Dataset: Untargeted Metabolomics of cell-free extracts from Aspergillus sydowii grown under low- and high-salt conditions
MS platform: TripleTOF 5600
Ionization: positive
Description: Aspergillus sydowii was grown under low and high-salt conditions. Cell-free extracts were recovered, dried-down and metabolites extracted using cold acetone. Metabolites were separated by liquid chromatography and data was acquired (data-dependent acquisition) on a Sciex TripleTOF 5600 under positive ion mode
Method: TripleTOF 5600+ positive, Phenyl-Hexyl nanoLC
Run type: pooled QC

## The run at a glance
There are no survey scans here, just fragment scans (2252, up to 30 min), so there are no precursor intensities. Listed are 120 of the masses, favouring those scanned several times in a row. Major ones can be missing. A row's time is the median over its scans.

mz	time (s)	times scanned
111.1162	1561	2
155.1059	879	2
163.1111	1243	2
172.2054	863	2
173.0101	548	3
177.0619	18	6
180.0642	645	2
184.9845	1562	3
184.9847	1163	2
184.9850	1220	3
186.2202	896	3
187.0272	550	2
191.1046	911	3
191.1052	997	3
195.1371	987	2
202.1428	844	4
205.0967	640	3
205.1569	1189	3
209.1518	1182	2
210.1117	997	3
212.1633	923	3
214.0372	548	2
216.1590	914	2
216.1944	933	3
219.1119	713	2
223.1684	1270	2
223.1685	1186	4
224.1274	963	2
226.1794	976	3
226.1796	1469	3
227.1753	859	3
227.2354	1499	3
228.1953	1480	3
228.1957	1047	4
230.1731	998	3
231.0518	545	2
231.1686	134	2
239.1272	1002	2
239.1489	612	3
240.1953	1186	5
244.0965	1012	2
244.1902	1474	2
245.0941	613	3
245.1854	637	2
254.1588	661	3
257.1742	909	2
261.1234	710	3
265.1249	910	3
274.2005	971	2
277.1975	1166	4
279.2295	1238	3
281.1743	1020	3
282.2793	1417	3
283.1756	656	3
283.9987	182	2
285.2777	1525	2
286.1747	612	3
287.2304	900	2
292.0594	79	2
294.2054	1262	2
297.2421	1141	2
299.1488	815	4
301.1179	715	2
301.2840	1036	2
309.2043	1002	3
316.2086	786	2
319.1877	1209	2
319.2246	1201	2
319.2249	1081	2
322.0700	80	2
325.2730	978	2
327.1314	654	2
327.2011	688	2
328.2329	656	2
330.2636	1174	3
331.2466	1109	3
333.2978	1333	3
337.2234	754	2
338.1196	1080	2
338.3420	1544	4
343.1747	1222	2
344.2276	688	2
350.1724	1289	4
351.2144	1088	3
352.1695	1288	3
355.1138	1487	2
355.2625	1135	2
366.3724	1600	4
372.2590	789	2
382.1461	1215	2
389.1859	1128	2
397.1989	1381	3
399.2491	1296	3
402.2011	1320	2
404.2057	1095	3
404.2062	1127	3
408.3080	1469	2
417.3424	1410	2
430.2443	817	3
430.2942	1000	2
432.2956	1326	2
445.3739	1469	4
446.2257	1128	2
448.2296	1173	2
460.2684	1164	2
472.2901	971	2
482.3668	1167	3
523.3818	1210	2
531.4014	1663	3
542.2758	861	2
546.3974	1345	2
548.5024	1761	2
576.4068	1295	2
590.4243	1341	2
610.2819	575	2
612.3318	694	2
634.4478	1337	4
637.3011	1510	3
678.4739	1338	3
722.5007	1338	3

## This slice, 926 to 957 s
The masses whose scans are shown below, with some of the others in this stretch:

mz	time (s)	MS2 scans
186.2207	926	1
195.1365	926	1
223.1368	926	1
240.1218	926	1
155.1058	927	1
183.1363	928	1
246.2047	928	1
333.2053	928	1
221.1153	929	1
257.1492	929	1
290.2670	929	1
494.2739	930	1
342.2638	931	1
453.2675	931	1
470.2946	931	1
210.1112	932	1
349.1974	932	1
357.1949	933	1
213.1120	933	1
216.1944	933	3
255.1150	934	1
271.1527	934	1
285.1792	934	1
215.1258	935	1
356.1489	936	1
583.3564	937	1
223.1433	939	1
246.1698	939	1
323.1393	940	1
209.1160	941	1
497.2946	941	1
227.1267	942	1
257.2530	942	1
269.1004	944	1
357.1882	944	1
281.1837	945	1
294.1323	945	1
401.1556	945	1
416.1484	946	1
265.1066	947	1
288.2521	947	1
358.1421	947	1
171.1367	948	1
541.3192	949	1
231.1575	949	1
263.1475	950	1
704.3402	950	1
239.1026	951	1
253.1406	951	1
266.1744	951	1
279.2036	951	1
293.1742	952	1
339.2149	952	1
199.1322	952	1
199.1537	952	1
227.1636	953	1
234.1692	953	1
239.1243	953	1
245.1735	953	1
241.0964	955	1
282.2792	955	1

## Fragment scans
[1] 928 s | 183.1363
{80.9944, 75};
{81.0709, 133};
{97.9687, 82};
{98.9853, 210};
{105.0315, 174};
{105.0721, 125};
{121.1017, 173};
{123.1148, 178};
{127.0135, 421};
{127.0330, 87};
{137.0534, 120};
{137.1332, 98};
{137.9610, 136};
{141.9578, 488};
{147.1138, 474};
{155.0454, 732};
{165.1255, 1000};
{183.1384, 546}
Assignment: Ion C11H19O2+, likely [M+H]+ of C11H18O2; structure open.

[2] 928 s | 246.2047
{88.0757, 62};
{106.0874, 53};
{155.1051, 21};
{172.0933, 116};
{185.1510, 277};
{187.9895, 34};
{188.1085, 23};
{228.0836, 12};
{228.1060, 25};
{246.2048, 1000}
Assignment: Low-mass fragments fit 88.0757 C4H10NO+. Formula: undetermined. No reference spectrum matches.

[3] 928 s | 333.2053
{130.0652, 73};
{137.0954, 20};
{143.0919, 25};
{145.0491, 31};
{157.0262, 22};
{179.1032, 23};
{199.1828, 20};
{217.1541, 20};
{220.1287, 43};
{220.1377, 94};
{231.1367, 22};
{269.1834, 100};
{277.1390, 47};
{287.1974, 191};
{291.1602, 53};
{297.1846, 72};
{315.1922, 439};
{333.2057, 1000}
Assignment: Ion C20H29O4+, likely [M+H]+ of C20H28O4; structure open.

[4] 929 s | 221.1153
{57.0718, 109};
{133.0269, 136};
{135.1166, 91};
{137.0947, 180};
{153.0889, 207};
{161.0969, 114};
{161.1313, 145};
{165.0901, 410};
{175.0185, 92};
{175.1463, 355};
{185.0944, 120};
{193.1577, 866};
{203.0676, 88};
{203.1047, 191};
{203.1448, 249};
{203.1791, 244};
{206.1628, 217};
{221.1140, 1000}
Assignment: Ion formula probably C11H18NaO3+. This ion alone may not settle the call.

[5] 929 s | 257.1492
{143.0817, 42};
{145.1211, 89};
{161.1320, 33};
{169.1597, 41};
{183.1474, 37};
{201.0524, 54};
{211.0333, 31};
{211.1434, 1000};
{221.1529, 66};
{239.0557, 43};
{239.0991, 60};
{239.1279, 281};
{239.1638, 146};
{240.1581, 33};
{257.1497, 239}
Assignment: Ion C12H21N2O4+, likely [M+H]+ of C12H20N2O4; structure open. (p = 0.81). Class: Carboxylic acids and derivatives.
Candidates for C12H20N2O4 [M+H]+, with the chance of each: 2-amino-3-(4-hexyl-3-oxo-1,2-oxazol-5-yl)propanoic acid, CCCCCCc1c(CC(N)C(=O)O)o[nH]c1=O (37%); other (63%)
Peak assignments: 143.0817 C6H11N2O2+ (loss of C6H10O2); 145.1211 C8H17O2+ (loss of C4H4N2O2); 169.1597 C11H21O+ (loss of CN2O3); 211.1434 C11H19N2O2+ (loss of CH2O2); 257.1497 C12H21N2O4+ (precursor)

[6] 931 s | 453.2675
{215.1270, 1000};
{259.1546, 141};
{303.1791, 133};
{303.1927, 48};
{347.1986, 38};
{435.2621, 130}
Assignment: The ion is C21H41O10+. This ion alone may not settle the call. (p = 0.96).
Peak assignments: 215.1270 C11H19O4+; 259.1546 C13H23O5+ (loss of C8H18O5); 303.1791 C15H27O6+ (loss of C6H14O4); 435.2621 C21H39O9+ (loss of H2O)

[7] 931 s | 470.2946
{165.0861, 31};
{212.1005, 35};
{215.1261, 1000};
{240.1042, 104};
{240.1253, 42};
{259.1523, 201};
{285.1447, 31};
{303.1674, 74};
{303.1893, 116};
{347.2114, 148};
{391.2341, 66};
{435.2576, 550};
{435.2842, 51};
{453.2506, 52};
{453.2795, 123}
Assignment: Ion C21H44NO10+, likely [M+NH4]+ of C21H40O10; structure open. (p = 0.91).
Candidates for C21H40O10 [M+NH4]+, with the chance of each: O=C(O)CCCCCCCC(=O)OCCOCCOCCOCCOCCOCCO (in silico) (21%); other (79%)
Peak assignments: 215.1261 C11H19O4+; 391.2341 C19H35O8+; 435.2576 C21H39O9+ (loss of H2O + NH3)

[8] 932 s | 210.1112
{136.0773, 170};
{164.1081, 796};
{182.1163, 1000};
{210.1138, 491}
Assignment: The ion is C11H16NO3+. (p = 1.00).
Peak assignments: 164.1081 C10H14NO+ (loss of CH2O2); 182.1163 C10H16NO2+ (loss of CO); 210.1138 C11H16NO3+ (precursor)

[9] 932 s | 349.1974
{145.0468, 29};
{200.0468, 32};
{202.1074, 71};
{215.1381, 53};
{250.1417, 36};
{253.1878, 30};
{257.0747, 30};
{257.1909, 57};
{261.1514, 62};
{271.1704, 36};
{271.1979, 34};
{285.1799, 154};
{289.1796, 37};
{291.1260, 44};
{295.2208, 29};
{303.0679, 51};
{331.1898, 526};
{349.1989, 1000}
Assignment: Ion formula probably C20H29O5+. This scan alone may not settle the call. (p = 0.78).
Peak assignments: 257.1909 C18H25O+ (loss of C2H4O4); 271.1704 C18H23O2+ (loss of C2H6O3); 289.1796 C18H25O3+ (loss of C2H4O2); 331.1898 C20H27O4+ (loss of H2O); 349.1989 C20H29O5+ (precursor)

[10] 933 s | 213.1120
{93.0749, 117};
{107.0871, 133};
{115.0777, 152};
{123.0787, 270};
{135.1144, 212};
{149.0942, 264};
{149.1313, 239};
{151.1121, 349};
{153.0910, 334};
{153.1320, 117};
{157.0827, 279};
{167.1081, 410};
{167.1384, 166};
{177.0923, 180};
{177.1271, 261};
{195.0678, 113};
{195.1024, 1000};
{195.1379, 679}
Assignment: The ion is C11H17O4+.

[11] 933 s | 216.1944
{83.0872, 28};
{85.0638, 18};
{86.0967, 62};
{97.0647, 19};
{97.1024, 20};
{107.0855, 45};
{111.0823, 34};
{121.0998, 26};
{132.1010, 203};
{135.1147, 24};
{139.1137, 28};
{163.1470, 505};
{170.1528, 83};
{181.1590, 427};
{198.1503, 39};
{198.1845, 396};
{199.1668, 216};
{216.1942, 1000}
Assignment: The ion is C12H26NO2+. (p = 1.00).
Peak assignments: 86.0967 C5H12N+ (loss of C7H14O2); 107.0855 C8H11+; 121.0998 C9H13+; 132.1010 C6H14NO2+ (loss of C6H12); 163.1470 C12H19+ (loss of 2 H2O + NH3); 170.1528 C10H20NO+ (loss of C2H6O); 181.1590 C12H21O+ (loss of H2O + NH3); 198.1845 C12H24NO+ (loss of H2O); 216.1942 C12H26NO2+ (precursor)

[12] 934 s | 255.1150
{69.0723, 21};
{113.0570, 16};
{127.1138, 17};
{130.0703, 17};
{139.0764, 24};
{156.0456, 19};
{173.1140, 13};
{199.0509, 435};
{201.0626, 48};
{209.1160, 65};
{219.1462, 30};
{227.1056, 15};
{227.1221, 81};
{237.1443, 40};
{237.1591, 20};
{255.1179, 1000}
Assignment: The ion is C12H19N2O2S+. This scan alone may not settle the call.

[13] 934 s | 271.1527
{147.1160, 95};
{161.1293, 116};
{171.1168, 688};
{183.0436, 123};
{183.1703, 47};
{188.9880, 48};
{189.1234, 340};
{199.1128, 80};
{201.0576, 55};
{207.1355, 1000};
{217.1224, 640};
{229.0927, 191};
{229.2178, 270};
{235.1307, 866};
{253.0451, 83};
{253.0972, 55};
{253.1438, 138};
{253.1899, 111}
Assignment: Precursor loses H2O to 253.1438, 2 H2O to 235.1307, 3 H2O to 217.1224. Low-mass fragments fit 171.1168 C13H15+. Formula: undetermined. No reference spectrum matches.

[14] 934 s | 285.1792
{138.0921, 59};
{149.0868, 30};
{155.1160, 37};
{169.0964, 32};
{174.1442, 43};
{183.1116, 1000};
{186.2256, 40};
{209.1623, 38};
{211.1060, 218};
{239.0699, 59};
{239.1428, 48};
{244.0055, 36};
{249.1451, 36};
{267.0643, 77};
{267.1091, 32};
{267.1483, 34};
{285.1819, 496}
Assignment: Tentative formulas, best first: C14H25N2O4+, score 0.73. If right, neutral C14H24N2O4, [M+H]+. Under C14H25N2O4+: peaks explained: 211.1060 C10H15N2O3+, 183.1116 C9H15N2O2+, 138.0921 C8H12NO+. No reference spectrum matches.

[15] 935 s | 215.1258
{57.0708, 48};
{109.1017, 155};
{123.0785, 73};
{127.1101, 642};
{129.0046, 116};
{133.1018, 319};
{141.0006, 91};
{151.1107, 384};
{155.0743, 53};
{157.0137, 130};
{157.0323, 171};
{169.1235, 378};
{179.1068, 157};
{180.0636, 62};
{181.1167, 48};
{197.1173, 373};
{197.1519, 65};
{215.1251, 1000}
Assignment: Precursor loses CH2O2 + H2O to 151.1107. Low-mass fragments fit 57.0708 C4H9+. Formula: undetermined. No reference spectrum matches.

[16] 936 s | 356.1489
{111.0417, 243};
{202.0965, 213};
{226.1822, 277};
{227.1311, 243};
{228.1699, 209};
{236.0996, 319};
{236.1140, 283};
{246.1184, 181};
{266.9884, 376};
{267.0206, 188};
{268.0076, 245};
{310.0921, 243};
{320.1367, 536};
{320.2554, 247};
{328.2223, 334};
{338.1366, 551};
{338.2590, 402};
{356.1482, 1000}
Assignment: Formula: undetermined. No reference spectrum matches.

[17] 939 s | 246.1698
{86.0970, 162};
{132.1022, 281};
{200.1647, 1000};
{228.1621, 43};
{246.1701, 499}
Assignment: The ion is C12H24NO4+. (p = 1.00). Class: Carboxylic acids and derivatives.
Peak assignments: 86.0970 C5H12N+ (loss of C7H12O4); 132.1022 C6H14NO2+ (loss of C6H10O2); 200.1647 C11H22NO2+ (loss of CH2O2); 246.1701 C12H24NO4+ (precursor)

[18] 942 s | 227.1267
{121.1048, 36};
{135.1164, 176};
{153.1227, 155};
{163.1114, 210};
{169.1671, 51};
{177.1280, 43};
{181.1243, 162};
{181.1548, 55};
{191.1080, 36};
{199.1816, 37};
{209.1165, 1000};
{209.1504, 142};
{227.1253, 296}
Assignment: Ion C12H19O4+, likely [M+H]+ of C12H18O4; structure open. (p = 0.94).
Candidates for C12H18O4 [M+H]+, with the chance of each: CC1(CC(=O)O)CCC2C1C(=O)OC2(C)C (7%); 2-butylidene-3-ethylidenehexanedioic acid, CC=C(CCC(=O)O)C(=CCCC)C(=O)O (6%); other (87%)
Peak assignments: 135.1164 C10H15+ (loss of C2H4O4); 163.1114 C11H15O+ (loss of CH2O2 + H2O); 209.1165 C12H17O3+ (loss of H2O); 227.1253 C12H19O4+ (precursor)

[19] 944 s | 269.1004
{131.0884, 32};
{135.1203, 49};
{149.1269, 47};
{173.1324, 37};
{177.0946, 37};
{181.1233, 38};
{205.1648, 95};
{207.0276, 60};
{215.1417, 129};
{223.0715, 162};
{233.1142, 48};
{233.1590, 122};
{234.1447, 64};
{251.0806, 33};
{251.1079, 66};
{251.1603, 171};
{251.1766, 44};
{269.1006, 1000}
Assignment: Formula: undetermined. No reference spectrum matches.

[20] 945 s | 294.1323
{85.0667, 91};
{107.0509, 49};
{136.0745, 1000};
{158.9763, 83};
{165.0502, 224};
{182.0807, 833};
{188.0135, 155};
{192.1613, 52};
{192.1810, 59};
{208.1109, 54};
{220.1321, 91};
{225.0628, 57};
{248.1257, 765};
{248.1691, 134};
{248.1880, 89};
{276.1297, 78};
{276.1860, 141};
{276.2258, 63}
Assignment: Ion C15H20NO5+, likely [M+H]+ of C15H19NO5; structure open. (p = 0.93). Class: Carboxylic acids and derivatives. This scan alone may not settle the call.
Peak assignments: 136.0745 C8H10NO+ (loss of C7H10O4); 182.0807 C9H12NO3+ (loss of C6H8O2); 220.1321 C13H18NO2+ (loss of C2H2O3)

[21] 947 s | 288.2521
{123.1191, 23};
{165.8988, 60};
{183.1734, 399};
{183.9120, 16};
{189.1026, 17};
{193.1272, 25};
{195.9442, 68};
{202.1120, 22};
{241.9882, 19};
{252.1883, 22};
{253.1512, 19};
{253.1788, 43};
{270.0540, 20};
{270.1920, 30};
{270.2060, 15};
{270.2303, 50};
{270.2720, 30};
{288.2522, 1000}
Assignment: Ion formula probably C16H34NO3+. (p = 0.81).
Peak assignments: 183.1734 C12H23O+ (loss of C4H11NO2); 288.2522 C16H34NO3+ (precursor)

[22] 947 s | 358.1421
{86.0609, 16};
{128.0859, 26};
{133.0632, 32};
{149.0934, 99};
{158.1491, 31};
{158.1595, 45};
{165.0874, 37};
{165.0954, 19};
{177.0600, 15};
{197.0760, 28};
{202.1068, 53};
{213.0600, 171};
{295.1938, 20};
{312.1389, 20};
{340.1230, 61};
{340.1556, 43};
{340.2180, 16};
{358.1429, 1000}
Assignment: Precursor loses CH2O2 to 312.1389. Low-mass fragments fit 86.0609 C4H8NO+. Formula: undetermined. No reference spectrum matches.

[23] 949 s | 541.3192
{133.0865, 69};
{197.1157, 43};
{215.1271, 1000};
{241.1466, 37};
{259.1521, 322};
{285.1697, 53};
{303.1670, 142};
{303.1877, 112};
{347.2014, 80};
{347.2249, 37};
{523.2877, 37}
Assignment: Ion C25H49O12+, likely [M+H]+ of C25H48O12; structure open. (p = 0.90).
Candidates for C25H48O12 [M+H]+, with the chance of each: O=C(O)CCCCCCCC(=O)OCCOCCOCCOCCOCCOCCOCCOCCO (in silico) (19%); other (81%)
Peak assignments: 133.0865 C6H13O3+; 197.1157 C11H17O3+; 215.1271 C11H19O4+; 259.1521 C13H23O5+; 285.1697 C15H25O5+

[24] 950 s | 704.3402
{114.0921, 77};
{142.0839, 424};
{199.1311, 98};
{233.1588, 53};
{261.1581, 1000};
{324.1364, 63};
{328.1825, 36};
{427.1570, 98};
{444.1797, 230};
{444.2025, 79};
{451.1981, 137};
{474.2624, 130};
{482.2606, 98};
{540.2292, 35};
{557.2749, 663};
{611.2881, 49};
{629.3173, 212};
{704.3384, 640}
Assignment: Formula: undetermined. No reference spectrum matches.

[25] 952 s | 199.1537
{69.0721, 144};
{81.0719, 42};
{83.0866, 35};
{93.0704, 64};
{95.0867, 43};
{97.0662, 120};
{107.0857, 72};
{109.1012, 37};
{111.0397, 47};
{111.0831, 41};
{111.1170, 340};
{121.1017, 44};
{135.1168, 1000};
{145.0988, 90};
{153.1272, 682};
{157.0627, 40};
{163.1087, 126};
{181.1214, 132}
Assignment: Formula: undetermined. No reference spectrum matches.

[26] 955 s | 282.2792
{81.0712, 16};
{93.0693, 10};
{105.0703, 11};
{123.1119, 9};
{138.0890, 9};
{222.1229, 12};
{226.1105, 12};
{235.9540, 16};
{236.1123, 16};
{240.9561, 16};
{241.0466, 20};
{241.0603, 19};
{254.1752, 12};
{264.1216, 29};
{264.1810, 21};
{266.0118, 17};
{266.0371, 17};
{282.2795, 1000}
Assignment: Low-mass fragments fit 81.0712 C6H9+. Formula: undetermined. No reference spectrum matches.

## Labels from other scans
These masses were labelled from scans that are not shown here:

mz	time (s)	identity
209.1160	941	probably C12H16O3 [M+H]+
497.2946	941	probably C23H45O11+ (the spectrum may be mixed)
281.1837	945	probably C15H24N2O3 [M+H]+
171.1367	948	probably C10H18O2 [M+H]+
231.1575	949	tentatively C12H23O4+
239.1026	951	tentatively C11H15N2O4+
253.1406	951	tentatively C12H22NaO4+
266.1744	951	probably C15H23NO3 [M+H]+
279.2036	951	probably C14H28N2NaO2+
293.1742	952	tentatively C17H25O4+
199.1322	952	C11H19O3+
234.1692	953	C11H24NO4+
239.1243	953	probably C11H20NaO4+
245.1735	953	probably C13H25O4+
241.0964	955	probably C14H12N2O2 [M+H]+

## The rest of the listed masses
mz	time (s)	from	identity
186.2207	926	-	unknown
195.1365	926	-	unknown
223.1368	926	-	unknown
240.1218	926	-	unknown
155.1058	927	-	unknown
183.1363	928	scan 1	probably C11H18O2 [M+H]+
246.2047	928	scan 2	unknown
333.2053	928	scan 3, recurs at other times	probably C20H28O4 [M+H]+ (perhaps background, or a peak's tail)
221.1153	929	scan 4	tentatively C11H18NaO3+
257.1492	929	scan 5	probably C12H20N2O4 [M+H]+
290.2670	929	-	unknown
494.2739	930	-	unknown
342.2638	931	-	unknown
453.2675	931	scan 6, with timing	probably [M+H]+ of the molecule that gives 470.2946 (C21H40O10), in a PEG-type series, so probably a contaminant
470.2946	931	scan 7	probably C21H40O10 [M+NH4]+, in a PEG-type series, so probably a contaminant
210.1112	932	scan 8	C11H16NO3+
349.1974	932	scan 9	tentatively C20H29O5+
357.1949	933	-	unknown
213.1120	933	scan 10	probably C11H17O4+
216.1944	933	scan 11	C12H26NO2+
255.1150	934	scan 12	probably C12H19N2O2S+
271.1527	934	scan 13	unknown
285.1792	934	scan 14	unknown
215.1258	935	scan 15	unknown
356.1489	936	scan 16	unknown
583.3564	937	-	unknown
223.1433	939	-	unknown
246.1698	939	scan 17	C12H24NO4+
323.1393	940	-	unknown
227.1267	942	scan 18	probably C12H18O4 [M+H]+
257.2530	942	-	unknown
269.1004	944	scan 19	unknown
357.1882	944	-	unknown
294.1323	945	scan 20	probably C15H19NO5 [M+H]+
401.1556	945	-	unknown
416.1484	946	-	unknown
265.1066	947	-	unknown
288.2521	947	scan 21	tentatively C16H34NO3+
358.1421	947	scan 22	unknown
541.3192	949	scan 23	probably C25H48O12 [M+H]+
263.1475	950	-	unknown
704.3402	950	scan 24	unknown
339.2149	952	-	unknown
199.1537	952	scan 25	unknown
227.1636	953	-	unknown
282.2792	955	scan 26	unknown

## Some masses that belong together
- At 931 s, 2 masses probably come from one molecule, C21H40O10, in a PEG-type series, so probably a contaminant: 470.2946 [M+NH4]+ and 453.2675 [M+H]+.